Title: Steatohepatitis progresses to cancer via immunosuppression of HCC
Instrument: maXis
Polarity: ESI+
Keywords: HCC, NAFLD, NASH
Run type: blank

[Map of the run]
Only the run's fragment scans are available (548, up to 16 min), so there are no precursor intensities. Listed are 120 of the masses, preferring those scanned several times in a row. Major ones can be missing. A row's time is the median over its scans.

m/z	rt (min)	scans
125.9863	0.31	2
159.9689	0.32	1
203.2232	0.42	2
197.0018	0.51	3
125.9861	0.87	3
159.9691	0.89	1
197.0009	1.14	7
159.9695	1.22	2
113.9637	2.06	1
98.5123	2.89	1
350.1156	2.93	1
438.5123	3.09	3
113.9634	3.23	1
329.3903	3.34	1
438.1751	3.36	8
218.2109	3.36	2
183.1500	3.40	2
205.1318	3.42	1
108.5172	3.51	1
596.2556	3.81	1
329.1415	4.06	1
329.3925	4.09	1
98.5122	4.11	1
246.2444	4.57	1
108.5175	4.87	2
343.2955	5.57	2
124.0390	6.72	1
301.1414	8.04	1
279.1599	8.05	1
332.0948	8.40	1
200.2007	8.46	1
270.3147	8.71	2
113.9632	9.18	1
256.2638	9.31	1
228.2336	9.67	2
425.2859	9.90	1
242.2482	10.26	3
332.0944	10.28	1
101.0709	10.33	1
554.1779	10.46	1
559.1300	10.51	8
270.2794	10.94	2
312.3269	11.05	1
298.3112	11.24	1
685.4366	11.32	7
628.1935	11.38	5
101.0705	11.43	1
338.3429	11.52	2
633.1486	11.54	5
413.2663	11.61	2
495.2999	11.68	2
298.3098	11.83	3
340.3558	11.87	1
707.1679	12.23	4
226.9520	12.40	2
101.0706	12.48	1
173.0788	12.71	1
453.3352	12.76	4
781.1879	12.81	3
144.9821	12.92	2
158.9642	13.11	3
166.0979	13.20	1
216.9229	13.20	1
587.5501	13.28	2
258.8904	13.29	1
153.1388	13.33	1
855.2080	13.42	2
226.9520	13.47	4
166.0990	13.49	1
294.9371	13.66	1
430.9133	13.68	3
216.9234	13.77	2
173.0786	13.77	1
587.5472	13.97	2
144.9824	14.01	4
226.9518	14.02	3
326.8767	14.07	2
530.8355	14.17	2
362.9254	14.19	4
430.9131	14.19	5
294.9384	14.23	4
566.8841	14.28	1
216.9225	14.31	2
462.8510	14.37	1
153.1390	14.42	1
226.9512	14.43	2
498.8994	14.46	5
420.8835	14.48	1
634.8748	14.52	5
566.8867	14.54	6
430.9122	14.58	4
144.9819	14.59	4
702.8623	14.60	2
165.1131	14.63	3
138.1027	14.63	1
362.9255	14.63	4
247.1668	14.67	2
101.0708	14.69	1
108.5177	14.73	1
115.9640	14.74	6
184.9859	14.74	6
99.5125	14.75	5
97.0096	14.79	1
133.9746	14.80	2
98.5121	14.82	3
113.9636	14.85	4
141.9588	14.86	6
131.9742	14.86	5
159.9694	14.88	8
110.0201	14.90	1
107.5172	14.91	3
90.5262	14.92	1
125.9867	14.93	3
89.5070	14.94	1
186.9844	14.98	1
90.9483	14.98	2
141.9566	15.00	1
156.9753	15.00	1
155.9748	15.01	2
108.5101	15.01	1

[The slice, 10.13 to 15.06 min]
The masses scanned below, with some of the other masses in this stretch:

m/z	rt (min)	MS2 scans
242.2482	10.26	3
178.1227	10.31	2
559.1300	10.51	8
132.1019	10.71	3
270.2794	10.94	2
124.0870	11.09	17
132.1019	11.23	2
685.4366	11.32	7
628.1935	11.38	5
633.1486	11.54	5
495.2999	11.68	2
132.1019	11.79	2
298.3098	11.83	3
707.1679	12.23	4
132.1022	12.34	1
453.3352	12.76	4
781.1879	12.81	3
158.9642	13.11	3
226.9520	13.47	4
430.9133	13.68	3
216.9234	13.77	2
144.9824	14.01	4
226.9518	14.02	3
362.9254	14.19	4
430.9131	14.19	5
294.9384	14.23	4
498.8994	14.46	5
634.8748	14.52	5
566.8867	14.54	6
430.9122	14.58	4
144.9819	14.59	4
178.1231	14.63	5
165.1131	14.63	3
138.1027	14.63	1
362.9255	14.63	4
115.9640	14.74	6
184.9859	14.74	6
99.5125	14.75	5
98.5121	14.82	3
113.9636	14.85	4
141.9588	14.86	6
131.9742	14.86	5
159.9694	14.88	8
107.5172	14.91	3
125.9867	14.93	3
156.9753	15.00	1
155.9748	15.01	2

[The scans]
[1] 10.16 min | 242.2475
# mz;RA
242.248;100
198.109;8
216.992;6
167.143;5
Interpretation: Composition C15H32NO+; not identified further. A better scan would help confirm this.

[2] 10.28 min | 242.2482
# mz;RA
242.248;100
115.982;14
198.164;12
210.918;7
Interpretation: Tentative composition C15H32NO+. A better scan would help confirm this.

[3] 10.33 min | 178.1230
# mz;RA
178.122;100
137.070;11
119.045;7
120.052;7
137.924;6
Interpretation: Tentative composition C11H16NO+. A better scan would help confirm this.

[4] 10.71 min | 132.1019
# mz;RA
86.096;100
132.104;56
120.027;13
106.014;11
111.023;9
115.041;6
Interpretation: Losses from the precursor: CH2O2 to 86.096. Ranked ion formulas (unconfirmed): C6H14NO2+, score 0.13. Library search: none.

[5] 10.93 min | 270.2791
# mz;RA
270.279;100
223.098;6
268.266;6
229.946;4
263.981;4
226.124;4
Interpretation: Tentative composition C17H36NO+.

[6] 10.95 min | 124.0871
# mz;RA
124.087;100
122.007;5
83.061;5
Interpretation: Composition C6H10N3+; not identified further. A better scan would help confirm this.

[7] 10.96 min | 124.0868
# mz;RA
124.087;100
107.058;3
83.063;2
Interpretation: Composition C6H10N3+; not identified further. A better scan would help confirm this.

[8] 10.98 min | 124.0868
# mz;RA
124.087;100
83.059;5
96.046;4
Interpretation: Composition C6H10N3+; not identified further. A better scan would help confirm this.

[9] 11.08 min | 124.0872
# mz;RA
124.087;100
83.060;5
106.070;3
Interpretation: Composition C6H10N3+; not identified further. A better scan would help confirm this. (p = 0.98).
Peak formulas, by exact mass: 124.087: C6H10N3+ precursor | 83.060: C4H7N2+ (C2H3N lost)

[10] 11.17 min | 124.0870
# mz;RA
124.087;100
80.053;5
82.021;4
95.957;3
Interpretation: Composition C6H10N3+; not identified further. A better scan would help confirm this.

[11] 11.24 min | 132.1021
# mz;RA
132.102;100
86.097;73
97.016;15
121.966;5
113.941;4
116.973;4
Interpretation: Likely formula C6H13NO2 ([M+H]+, ion C6H14NO2+). (p = 0.94).
Peak formulas, by exact mass: 132.102: C6H14NO2+ precursor | 86.097: C5H12N+ (CH2O2 lost)
Chance of each structure for C6H13NO2 [M+H]+: Isoleucine, CCC(C)C(N)C(=O)O (0.26) | Leucine, CC(C)CC(N)C(=O)O (0.05) | none of these (0.69)

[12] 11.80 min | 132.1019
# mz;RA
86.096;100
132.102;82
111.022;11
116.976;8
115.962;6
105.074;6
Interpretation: Likely formula C6H13NO2 ([M+H]+, ion C6H14NO2+). (p = 0.96). Likely class: Carboxylic acids and derivatives.
Peak formulas, by exact mass: 132.102: C6H14NO2+ precursor | 86.096: C5H12N+ (CH2O2 lost)
Chance of each structure for C6H13NO2 [M+H]+: Isoleucine, CCC(C)C(N)C(=O)O (0.26) | Leucine, CC(C)CC(N)C(=O)O (0.05) | none of these (0.69)

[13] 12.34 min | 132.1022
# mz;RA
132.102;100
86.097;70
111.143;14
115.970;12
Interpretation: Likely formula C6H13NO2 ([M+H]+, ion C6H14NO2+). (p = 0.93).
Peak formulas, by exact mass: 132.102: C6H14NO2+ precursor | 86.097: C5H12N+ (CH2O2 lost)
Chance of each structure for C6H13NO2 [M+H]+: Isoleucine, CCC(C)C(N)C(=O)O (0.26) | Leucine, CC(C)CC(N)C(=O)O (0.05) | none of these (0.69)

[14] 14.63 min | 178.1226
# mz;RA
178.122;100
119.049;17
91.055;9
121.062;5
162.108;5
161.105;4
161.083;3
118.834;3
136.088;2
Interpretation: Composition C11H16NO+; not identified further. (p = 0.97).
Peak formulas, by exact mass: 178.122: C11H16NO+ precursor | 119.049: C8H7O+ (C3H9N lost) | 91.055: C7H7+ (C4H9NO lost)

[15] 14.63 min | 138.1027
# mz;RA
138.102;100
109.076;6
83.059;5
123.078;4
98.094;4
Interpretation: Likely formula C7H11N3 ([M+H]+, ion C7H12N3+). (p = 0.90).
Peak formulas, by exact mass: 138.102: C7H12N3+ precursor | 109.076: C6H9N2+ (CH3N lost) | 83.059: C4H7N2+ (C3H5N lost)
Chance of each structure for C7H11N3 [M+H]+: 3-methyl-1,7,8,8a-tetrahydroimidazo[1,2-a]pyrazine, CC1=CNC2CNC=CN12 (0.09) | 2-ethyl-N-methylpyrimidin-5-amine, CCc1ncc(NC)cn1 (0.06) | 3-ethyl-N-methylpyrazin-2-amine, CCc1nccnc1NC (0.04) | none of these (0.81)

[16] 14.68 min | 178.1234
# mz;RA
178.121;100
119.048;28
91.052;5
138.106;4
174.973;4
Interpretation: Composition C11H16NO+; not identified further. (p = 0.95).
Peak formulas, by exact mass: 178.121: C11H16NO+ precursor | 119.048: C8H7O+ (C3H9N lost)

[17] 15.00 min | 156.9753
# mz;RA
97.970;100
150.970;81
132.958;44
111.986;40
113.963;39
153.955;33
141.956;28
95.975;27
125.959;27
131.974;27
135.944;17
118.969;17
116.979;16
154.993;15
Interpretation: Likely inorganic or metal-containing ion. A better scan would help confirm this. (p = 0.78)

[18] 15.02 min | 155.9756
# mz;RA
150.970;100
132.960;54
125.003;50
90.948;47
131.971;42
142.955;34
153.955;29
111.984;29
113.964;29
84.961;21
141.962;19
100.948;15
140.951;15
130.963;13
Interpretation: Likely inorganic or metal-containing ion. A better scan would help confirm this. (p = 0.75)

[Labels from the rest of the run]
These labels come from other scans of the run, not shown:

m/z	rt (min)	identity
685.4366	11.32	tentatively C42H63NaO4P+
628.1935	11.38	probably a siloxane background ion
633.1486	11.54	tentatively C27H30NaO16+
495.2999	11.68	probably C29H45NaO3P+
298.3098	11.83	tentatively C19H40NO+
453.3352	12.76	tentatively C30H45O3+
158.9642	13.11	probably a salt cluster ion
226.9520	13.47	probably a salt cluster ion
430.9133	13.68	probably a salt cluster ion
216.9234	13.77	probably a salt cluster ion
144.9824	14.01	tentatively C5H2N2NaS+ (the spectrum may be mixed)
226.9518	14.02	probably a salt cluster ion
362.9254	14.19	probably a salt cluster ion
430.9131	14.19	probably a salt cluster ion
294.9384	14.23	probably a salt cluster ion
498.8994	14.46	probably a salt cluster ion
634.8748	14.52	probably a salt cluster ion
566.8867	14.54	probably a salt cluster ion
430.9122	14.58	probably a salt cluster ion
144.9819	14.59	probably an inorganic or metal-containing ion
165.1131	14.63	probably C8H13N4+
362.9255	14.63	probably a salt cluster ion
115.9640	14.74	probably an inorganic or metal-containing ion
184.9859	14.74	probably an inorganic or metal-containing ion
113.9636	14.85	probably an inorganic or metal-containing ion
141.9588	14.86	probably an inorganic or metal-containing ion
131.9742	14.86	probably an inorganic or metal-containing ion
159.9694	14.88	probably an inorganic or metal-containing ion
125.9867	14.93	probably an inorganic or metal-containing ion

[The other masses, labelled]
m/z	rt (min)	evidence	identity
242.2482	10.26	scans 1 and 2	probably C15H32NO+
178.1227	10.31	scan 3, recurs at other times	tentatively C11H16NO+ (perhaps background, or a peak's tail)
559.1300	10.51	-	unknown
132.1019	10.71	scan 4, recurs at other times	unknown (perhaps background, or a peak's tail)
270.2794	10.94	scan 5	tentatively C17H36NO+
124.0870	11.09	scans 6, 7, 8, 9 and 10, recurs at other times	probably C6H10N3+ (perhaps background, or a peak's tail)
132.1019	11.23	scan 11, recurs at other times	probably C6H13NO2 [M+H]+ (perhaps background, or a peak's tail)
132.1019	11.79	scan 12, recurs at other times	probably C6H13NO2 [M+H]+ (perhaps background, or a peak's tail)
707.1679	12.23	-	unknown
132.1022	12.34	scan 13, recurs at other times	probably C6H13NO2 [M+H]+ (perhaps background, or a peak's tail)
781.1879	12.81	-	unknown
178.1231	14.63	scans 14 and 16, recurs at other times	C11H16NO+ (perhaps background, or a peak's tail)
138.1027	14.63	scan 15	probably C7H11N3 [M+H]+
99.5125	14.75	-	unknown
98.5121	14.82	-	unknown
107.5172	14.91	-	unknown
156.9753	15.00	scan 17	probably an inorganic or metal-containing ion
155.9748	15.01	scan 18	probably an inorganic or metal-containing ion